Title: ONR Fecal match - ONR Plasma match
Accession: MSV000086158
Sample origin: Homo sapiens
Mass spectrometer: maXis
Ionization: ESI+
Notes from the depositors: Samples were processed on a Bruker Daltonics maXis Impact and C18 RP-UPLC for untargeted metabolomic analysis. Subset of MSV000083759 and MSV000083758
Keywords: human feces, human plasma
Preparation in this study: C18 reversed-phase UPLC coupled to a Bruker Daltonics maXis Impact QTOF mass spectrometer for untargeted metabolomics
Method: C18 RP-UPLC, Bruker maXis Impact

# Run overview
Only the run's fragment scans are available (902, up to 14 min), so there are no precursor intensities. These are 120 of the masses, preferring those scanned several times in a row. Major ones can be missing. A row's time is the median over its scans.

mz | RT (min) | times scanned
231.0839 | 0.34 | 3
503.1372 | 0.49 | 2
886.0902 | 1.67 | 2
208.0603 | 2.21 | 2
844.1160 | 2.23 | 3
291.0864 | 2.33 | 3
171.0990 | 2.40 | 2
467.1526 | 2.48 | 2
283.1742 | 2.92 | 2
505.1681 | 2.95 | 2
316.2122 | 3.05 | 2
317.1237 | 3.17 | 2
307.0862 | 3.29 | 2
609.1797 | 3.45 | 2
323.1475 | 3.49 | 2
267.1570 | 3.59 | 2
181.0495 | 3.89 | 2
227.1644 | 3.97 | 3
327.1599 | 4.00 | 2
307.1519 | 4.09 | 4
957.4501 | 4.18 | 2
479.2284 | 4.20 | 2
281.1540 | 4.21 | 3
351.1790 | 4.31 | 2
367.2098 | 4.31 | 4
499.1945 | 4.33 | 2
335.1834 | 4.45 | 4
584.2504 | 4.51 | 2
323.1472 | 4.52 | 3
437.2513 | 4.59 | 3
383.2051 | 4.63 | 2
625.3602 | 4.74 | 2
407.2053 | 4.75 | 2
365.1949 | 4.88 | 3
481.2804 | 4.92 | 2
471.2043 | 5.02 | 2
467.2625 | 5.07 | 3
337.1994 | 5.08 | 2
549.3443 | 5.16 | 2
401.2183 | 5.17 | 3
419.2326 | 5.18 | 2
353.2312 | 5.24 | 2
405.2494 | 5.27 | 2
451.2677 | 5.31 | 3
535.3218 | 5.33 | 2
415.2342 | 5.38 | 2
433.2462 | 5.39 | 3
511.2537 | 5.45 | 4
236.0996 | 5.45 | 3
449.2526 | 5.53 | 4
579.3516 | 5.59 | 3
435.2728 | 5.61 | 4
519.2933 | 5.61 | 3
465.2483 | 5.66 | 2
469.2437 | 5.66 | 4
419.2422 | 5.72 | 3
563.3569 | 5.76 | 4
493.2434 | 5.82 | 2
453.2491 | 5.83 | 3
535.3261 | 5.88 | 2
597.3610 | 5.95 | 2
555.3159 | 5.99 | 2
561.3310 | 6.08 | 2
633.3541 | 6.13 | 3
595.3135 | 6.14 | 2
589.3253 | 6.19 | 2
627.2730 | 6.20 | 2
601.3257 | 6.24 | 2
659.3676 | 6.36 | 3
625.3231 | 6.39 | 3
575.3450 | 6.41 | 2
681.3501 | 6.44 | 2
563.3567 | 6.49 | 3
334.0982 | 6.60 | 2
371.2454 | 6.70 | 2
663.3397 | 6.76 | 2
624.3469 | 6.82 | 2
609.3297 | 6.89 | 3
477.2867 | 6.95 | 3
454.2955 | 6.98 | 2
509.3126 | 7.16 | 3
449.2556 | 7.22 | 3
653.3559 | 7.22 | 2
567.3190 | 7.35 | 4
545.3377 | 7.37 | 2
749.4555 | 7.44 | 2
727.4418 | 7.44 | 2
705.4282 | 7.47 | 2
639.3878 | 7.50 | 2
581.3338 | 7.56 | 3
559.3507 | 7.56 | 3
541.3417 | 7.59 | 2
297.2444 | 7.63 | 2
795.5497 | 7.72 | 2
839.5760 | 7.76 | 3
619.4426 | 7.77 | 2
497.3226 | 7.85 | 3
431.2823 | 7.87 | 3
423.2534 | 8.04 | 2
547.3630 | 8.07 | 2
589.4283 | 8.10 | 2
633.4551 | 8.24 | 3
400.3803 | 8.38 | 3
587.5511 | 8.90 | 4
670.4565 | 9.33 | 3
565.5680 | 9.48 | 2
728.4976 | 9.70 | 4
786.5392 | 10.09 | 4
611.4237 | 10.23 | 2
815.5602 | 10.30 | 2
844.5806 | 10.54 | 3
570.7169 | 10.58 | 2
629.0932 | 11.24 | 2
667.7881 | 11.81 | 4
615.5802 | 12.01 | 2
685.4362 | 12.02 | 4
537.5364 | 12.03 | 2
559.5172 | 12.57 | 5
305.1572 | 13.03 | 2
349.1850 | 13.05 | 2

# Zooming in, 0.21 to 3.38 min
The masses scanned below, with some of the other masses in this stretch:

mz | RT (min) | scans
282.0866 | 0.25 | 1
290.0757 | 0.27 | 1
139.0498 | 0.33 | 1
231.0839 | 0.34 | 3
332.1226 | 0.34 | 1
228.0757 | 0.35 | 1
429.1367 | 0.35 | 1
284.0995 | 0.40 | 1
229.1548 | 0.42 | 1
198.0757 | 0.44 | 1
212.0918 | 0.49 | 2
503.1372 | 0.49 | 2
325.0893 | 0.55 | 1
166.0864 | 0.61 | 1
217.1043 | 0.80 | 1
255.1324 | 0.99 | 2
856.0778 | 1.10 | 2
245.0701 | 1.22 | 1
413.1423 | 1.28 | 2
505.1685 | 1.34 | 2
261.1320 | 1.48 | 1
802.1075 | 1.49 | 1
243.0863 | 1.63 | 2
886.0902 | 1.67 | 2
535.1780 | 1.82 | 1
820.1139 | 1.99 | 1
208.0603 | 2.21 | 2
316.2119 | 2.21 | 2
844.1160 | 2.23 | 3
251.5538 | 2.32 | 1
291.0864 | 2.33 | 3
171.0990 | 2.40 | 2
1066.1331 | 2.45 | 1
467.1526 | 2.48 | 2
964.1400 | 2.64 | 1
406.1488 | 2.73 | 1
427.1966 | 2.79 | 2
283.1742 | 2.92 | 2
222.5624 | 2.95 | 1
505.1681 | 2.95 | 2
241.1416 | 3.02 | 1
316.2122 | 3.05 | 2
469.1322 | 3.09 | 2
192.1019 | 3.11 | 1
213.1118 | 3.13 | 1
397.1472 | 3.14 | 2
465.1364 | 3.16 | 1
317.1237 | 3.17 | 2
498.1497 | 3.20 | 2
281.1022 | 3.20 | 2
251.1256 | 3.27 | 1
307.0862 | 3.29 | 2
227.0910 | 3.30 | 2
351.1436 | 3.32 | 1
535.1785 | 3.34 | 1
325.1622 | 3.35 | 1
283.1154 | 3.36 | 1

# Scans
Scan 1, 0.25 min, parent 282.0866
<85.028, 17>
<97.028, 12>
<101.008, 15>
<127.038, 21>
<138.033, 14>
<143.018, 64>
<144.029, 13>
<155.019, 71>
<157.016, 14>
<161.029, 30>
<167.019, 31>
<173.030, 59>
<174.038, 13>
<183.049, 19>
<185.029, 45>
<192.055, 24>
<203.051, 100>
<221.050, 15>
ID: Fragments with one fitting formula: 85.028 C4H5O2+.

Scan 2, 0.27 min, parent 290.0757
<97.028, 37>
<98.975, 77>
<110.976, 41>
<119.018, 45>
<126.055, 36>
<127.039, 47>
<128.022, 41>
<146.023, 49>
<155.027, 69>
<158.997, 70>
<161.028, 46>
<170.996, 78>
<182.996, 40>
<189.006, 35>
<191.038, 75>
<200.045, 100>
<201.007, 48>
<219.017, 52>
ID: Losses from the precursor: C6H10O5 to 128.022.

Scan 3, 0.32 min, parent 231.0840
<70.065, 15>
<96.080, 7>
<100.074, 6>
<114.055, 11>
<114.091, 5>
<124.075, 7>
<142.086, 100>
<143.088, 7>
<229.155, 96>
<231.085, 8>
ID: Fragments with one fitting formula: 114.055 C5H8NO2+, 70.065 C4H8N+. Often a marker: 70.065 (proline immonium); isomers are possible.

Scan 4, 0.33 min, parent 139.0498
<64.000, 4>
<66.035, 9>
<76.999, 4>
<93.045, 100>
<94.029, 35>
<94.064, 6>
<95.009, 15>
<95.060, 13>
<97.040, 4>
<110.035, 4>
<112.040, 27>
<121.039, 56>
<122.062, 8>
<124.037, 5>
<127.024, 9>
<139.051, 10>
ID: Likely Urocanic acid, O=C(O)C=Cc1cnc[nH]1 (C6H6N2O2, [M+H]+). Confidence 0.83. Class: Azoles.
Chance of each structure for C6H6N2O2 [M+H]+: Urocanic acid, O=C(O)C=Cc1cnc[nH]1: 0.83; something else: 0.17
Peak assignments: 66.035 C4H4N+ (C2H3NO2 lost); 93.045 C5H5N2+ (CH2O2 lost); 94.029 C5H4NO+ (CH3NO lost); 95.060 C5H7N2+ (CO2 lost); 97.040 C4H5N2O+ (C2H2O lost); 112.040 C5H6NO2+ (HCN lost); 121.039 C6H5N2O+ (H2O lost); 139.051 precursor

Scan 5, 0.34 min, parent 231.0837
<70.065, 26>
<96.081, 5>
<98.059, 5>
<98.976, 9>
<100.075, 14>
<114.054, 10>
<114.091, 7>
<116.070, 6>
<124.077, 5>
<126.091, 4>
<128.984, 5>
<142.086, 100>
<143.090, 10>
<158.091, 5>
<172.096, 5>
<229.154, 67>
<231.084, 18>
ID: Fragments with one fitting formula: 70.065 C4H8N+. Often a marker: 70.065 (proline immonium); isomers are possible.

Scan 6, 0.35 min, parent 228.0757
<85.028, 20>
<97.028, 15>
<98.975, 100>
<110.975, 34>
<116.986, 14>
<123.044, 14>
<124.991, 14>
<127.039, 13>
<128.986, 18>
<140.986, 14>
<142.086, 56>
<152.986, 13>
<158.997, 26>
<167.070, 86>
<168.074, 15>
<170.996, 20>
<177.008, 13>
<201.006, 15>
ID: Reads as calcium adduct ion (CaC5H18NO6+). Confidence 0.59.

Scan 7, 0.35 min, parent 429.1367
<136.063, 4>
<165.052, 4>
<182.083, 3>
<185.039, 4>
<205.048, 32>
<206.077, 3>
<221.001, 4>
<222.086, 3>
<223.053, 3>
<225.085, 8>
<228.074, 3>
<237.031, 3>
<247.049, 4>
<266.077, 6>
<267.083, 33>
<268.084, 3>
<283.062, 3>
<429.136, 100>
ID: Best ion formula, uncertain: C17H26NaO11+. Confidence 0.57.
Peak assignments: 165.052 C7H10NaO3+; 267.083 C11H16NaO6+; 283.062 C7H16NaO10+; 429.136 precursor

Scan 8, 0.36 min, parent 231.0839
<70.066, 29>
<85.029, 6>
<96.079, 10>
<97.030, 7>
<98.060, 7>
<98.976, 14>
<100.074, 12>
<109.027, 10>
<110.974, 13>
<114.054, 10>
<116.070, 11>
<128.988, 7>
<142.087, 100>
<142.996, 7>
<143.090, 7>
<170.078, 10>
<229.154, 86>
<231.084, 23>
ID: Fragments with one fitting formula: 142.996 C5H3O5+, 70.066 C4H8N+. Often a marker: 70.066 (proline immonium); isomers are possible.

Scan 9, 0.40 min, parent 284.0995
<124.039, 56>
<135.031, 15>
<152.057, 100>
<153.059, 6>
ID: Likely Guanosine, Nc1nc2c(ncn2C2OC(CO)C(O)C2O)c(=O)[nH]1 (C10H13N5O5, [M+H]+). Confidence 0.70.
Chance of each structure for C10H13N5O5 [M+H]+: Guanosine, Nc1nc2c(ncn2C2OC(CO)C(O)C2O)c(=O)[nH]1: 0.70; something else: 0.30
Peak assignments: 124.039 C6H6NO2+; 135.031 C5H3N4O+; 152.057 C5H6N5O+ protonated guanine

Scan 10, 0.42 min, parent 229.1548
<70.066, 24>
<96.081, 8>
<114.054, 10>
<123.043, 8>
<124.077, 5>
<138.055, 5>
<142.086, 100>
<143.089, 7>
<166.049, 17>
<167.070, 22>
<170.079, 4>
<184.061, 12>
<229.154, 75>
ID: Best ion formula, uncertain: C11H21N2O3+. This spectrum alone may not be enough to confirm it. Confidence 0.65.
Peak assignments: 70.066 C4H8N+; 96.081 C6H10N+; 114.054 C5H8NO2+; 123.043 C7H7O2+; 124.077 C7H10NO+; 142.086 C7H12NO2+ (C4H9NO lost); 229.154 precursor

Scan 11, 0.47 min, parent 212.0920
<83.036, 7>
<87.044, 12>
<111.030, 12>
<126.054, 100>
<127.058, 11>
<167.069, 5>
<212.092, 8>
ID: Likely formula C10H13NO4 ([M+H]+, ion C10H14NO4+). Confidence 0.86.
Peak assignments: 87.044 C4H7O2+; 126.054 C6H8NO2+ (C4H6O2 lost); 167.069 C9H11O3+ (CH3NO lost); 212.092 precursor

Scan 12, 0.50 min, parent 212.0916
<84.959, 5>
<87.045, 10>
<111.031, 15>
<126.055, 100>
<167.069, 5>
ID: Likely formula C10H13NO4 ([M+H]+, ion C10H14NO4+). Confidence 0.87.
Peak assignments: 87.045 C4H7O2+; 126.055 C6H8NO2+ (C4H6O2 lost); 167.069 C9H11O3+ (CH3NO lost)

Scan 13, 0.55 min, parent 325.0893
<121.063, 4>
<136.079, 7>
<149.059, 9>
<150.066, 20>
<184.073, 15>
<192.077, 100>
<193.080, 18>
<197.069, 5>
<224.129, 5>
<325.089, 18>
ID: Best ion formula, uncertain: C13H18NaO8+. Confidence 0.85.
Peak assignments: 121.063 C6H10NaO+; 149.059 C9H9O2+; 325.089 precursor

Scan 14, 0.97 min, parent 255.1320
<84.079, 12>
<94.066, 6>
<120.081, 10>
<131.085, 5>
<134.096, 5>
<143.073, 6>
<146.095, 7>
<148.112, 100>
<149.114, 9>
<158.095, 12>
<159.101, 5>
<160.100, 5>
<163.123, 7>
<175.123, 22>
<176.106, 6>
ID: Likely formula C12H18N2O4 ([M+H]+, ion C12H19N2O4+). Confidence 0.90.
Peak assignments: 84.079 C5H10N+; 94.066 C6H8N+; 120.081 C8H10N+; 131.085 C10H11+; 134.096 C9H12N+; 148.112 C10H14N+; 158.095 C11H12N+; 163.123 C10H15N2+ (C2H4O4 lost); 175.123 C11H15N2+ (CH4O4 lost); 176.106 C11H14NO+ (CH5NO3 lost)

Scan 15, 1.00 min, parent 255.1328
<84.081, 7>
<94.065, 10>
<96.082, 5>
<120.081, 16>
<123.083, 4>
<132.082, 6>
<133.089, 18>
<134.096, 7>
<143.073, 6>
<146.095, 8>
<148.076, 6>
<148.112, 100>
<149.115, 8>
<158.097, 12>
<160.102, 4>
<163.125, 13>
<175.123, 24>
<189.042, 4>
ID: Likely formula C12H18N2O4 ([M+H]+, ion C12H19N2O4+). Confidence 0.89.
Peak assignments: 84.081 C5H10N+; 94.065 C6H8N+; 120.081 C8H10N+; 134.096 C9H12N+; 146.095 C10H12N+; 148.076 C9H10NO+; 148.112 C10H14N+; 158.097 C11H12N+; 175.123 C11H15N2+ (CH4O4 lost)

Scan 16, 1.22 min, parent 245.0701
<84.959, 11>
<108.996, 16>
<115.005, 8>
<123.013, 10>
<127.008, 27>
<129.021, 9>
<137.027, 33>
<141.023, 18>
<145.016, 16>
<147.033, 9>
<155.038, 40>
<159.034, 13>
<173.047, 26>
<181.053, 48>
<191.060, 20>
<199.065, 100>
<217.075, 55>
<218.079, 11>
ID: Losses from the precursor: CO to 217.075, CH2O2 to 199.065, CH2O2 + H2O to 181.053. Candidate ion formulas, none certain: C7H19O5P2+, score 0.47; C8H13N4O3S+, score 0.30.

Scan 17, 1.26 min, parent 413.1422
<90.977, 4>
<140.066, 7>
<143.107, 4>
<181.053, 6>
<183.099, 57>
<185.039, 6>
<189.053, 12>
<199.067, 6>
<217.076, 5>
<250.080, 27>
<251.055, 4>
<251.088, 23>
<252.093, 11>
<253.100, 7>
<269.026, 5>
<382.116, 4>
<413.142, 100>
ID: Likely formula C17H26O10 ([M+Na]+, ion C17H26NaO10+). A better scan would help confirm this. Confidence 0.92.
Chance of each structure for C17H26O10 [M+Na]+: COc1cc(CC(O)CO)cc(OC)c1OC1OC(CO)C(O)C(O)C1O: 0.43; something else: 0.57
Peak assignments: 143.107 C8H15O2+; 183.099 C8H16NaO3+; 251.088 C11H16NaO5+; 269.026 C9H10NaO8+; 413.142 precursor

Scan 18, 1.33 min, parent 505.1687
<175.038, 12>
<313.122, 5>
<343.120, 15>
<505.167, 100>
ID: Likely formula C23H30O11 ([M+Na]+, ion C23H30NaO11+). A better scan would help confirm this. Confidence 0.82.
Chance of each structure for C23H30O11 [M+Na]+: COc1cc(C(CO)C(O)c2ccc(OC3OC(CO)C(O)C(O)C3O)c(OC)c2)ccc1O: 0.12; something else: 0.88
Peak assignments: 175.038 C10H7O3+; 343.120 C19H19O6+; 505.167 precursor

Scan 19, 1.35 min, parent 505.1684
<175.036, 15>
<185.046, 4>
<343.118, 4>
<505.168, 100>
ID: Likely formula C23H30O11 ([M+Na]+, ion C23H30NaO11+). Confidence 0.86.
Chance of each structure for C23H30O11 [M+Na]+: COc1cc(C(CO)C(O)c2ccc(OC3OC(CO)C(O)C(O)C3O)c(OC)c2)ccc1O: 0.15; something else: 0.85
Peak assignments: 175.036 C8H8NaO3+; 343.118 C19H19O6+; 505.168 precursor

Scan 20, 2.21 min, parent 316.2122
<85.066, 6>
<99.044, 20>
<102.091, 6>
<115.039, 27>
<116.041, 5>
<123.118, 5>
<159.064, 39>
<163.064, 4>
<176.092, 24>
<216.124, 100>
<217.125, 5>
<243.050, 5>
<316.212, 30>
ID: [M+H]+ of C16H29NO5; best candidate, uncertain: COC(=O)CCC(=O)OCCN1C(C)(C)CC(O)CC1(C)C. Confidence 0.64.
Chance of each structure for C16H29NO5 [M+H]+: COC(=O)CCC(=O)OCCN1C(C)(C)CC(O)CC1(C)C: 0.64; C=C(CC(=O)OC)OOCCN1C(C)(C)CC(O)CC1(C)C: 0.06; COC(=O)CCC(=O)OCCN1C(C)(C)CCC(O)C1(C)C: 0.03; something else: 0.27
Peak assignments: 99.044 C5H7O2+; 102.091 C5H12NO+; 115.039 C5H7O3+; 123.118 C9H15+; 159.064 C7H11O4+; 176.092 C7H14NO4+; 216.124 C10H18NO4+; 316.212 precursor

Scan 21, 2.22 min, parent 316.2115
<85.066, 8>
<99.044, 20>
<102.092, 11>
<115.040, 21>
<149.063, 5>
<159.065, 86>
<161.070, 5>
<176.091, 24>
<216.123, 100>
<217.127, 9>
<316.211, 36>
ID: [M+H]+ of C16H29NO5; best candidate, uncertain: COC(=O)CCC(=O)OCCN1C(C)(C)CC(O)CC1(C)C. Confidence 0.64.
Chance of each structure for C16H29NO5 [M+H]+: COC(=O)CCC(=O)OCCN1C(C)(C)CC(O)CC1(C)C: 0.64; C=C(CC(=O)OC)OOCCN1C(C)(C)CC(O)CC1(C)C: 0.06; COC(=O)CCC(=O)OCCN1C(C)(C)CCC(O)C1(C)C: 0.03; something else: 0.27
Peak assignments: 85.066 C5H9O+; 99.044 C5H7O2+; 102.092 C5H12NO+; 115.040 C5H7O3+; 159.065 C7H11O4+; 176.091 C7H14NO4+; 216.123 C10H18NO4+; 316.211 precursor

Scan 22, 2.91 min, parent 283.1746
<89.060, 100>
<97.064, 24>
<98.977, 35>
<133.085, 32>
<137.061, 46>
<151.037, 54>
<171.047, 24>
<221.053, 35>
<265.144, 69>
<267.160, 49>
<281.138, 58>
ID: [M+H]+ of C12H26O7; best candidate, uncertain: Hexaethylene glycol, OCCOCCOCCOCCOCCOCCO.

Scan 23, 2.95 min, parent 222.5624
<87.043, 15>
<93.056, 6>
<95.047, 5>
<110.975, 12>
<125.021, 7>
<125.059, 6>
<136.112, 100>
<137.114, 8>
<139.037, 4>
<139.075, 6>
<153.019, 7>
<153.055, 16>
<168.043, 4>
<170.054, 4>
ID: Unassigned.

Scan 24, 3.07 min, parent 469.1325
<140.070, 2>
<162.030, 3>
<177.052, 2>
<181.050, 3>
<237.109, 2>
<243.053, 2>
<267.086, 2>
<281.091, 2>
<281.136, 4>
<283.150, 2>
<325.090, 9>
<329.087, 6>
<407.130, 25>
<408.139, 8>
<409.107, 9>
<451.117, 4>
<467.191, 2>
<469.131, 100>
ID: [M+Na]+ of C19H26O12; a weak lead is COc1cc(OC2OC(COC(=O)CC(C)(O)CC(=O)O)C(O)C(O)C2O)ccc1O or something close to it. Confidence 0.63. Class: Saccharolipids.
Peak assignments: 177.052 C8H10NaO3+; 181.050 C9H9O4+; 237.109 C11H18NaO4+; 267.086 C13H15O6+; 329.087 C14H17O9+; 407.130 C18H24NaO9+ (CH2O3 lost); 409.107 C17H22NaO10+ (C2H4O2 lost); 451.117 C19H24NaO11+ (H2O lost); 469.131 precursor

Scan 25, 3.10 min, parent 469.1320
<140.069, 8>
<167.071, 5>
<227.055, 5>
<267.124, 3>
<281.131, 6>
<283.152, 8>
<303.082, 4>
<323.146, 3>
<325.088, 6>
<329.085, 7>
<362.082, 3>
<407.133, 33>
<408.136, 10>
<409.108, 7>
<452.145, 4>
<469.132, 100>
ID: [M+Na]+ of C19H26O12; a weak lead is COc1cc(OC2OC(COC(=O)CC(C)(O)CC(=O)O)C(O)C(O)C2O)ccc1O or something close to it. Confidence 0.63. Class: Saccharolipids.
Peak assignments: 167.071 C9H11O3+; 227.055 C10H11O6+; 267.124 C14H19O5+; 303.082 C14H16NaO6+; 325.088 C13H18NaO8+; 407.133 C18H24NaO9+ (CH2O3 lost); 409.108 C17H22NaO10+ (C2H4O2 lost); 469.132 precursor

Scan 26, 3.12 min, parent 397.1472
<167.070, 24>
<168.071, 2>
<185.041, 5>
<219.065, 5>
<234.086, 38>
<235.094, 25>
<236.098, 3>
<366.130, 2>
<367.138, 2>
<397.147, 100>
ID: [M+Na]+ of C17H26O9; a weak lead is Dihydrosyringin, COc1cc(CCCO)cc(OC)c1OC1OC(CO)C(O)C(O)C1O or something close to it. Confidence 0.50.
Chance of each structure for C17H26O9 [M+Na]+: Dihydrosyringin, COc1cc(CCCO)cc(OC)c1OC1OC(CO)C(O)C(O)C1O: 0.41; something else: 0.59
Peak assignments: 167.070 C9H11O3+; 185.041 C6H10NaO5+; 235.094 C11H16NaO4+; 367.138 C16H24NaO8+ (CH2O lost); 397.147 precursor

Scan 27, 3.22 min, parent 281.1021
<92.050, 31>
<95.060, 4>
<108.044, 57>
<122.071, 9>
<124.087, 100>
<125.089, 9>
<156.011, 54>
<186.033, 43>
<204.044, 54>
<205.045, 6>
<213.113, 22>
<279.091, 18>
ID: Best ion formula, uncertain: C14H17O6+. A better scan would help confirm this. Some main peaks are unassigned, so the spectrum may be mixed.

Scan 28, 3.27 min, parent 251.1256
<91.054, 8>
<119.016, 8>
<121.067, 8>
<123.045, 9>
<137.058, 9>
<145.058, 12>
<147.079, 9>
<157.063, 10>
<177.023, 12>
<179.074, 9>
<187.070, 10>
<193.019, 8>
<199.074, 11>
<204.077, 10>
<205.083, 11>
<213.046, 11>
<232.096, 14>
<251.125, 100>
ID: Best ion formula, uncertain: C12H20NaO4+. This spectrum alone may not be enough to confirm it.

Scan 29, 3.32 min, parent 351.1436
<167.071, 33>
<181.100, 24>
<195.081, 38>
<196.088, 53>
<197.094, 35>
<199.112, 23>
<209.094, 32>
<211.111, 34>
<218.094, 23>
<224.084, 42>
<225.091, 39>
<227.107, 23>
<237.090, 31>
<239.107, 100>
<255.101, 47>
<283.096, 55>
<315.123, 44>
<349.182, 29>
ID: Losses from the precursor: 2 H2O to 315.123. Candidate ion formulas, none certain: C18H23O7+, score 0.70. If right, neutral C18H22O7, [M+H]+. If C18H23O7+: assigned product ions: 315.123 C18H19O5+, 283.096 C17H15O4+, 255.101 C16H15O3+, 239.107 C16H15O2+, 237.090 C16H13O2+, 227.107 C15H15O2+, 225.091 C15H13O2+, 211.111 C15H15O+, 199.112 C14H15O+, 197.094 C14H13O+, 181.100 C14H13+, 167.071 C9H11O3+.

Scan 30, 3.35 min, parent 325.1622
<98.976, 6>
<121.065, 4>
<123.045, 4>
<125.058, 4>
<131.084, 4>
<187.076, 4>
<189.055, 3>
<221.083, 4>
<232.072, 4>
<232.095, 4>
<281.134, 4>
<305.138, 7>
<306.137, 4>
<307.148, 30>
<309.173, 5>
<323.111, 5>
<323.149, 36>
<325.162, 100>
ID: Fragments with one fitting formula: 123.045 C7H7O2+.

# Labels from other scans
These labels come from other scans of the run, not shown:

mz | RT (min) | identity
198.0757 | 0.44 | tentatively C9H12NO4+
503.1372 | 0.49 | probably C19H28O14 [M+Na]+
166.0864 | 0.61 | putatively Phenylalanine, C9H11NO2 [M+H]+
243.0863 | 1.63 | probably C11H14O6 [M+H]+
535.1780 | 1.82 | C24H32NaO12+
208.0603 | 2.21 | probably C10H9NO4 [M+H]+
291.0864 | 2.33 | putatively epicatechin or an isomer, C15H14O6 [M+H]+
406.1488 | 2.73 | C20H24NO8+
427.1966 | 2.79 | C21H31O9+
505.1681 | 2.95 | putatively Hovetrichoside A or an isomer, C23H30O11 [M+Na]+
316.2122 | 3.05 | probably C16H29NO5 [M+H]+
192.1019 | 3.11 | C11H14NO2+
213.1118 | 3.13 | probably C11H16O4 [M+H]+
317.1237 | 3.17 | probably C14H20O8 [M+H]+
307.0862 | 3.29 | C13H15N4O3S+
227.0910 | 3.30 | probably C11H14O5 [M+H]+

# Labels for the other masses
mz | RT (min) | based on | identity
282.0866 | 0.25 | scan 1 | no label
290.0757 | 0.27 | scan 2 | no label
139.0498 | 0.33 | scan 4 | likely Urocanic acid, C6H6N2O2 [M+H]+
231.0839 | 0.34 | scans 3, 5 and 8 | no label
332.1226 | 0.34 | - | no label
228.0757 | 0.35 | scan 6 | probably a calcium adduct ion
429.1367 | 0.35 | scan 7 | tentatively C17H26NaO11+
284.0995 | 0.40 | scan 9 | likely Guanosine, C10H13N5O5 [M+H]+
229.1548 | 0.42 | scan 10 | tentatively C11H21N2O3+
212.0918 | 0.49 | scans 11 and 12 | probably C10H13NO4 [M+H]+
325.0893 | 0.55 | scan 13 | tentatively C13H18NaO8+
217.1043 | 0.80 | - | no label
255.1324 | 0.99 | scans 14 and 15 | probably C12H18N2O4 [M+H]+
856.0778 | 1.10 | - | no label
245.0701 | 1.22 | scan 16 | no label
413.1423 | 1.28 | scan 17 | probably C17H26O10 [M+Na]+
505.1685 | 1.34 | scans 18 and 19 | probably C23H30O11 [M+Na]+
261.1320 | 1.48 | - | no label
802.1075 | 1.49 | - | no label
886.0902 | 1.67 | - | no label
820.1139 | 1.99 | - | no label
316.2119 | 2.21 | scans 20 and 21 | tentatively COC(=O)CCC(=O)OCCN1C(C)(C)CC(O)CC1(C)C, C16H29NO5 [M+H]+, usually a lab contaminant
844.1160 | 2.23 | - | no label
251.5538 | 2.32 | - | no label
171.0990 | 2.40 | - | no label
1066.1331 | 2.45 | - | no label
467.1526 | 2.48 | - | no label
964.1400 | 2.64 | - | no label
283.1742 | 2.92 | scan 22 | tentatively Hexaethylene glycol, C12H26O7 [M+H]+, usually a lab contaminant
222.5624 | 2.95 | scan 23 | no label
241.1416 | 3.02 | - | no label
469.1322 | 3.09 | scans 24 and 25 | tentatively COc1cc(OC2OC(COC(=O)CC(C)(O)CC(=O)O)C(O)C(O)C2O)ccc1O or an isomer, C19H26O12 [M+Na]+
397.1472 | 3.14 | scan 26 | tentatively Dihydrosyringin or an isomer, C17H26O9 [M+Na]+
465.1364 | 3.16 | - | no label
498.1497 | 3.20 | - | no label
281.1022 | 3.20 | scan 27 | tentatively C14H17O6+ (the spectrum may be mixed)
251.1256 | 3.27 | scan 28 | tentatively C12H20NaO4+
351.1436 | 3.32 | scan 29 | no label
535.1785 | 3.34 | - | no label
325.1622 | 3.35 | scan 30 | no label
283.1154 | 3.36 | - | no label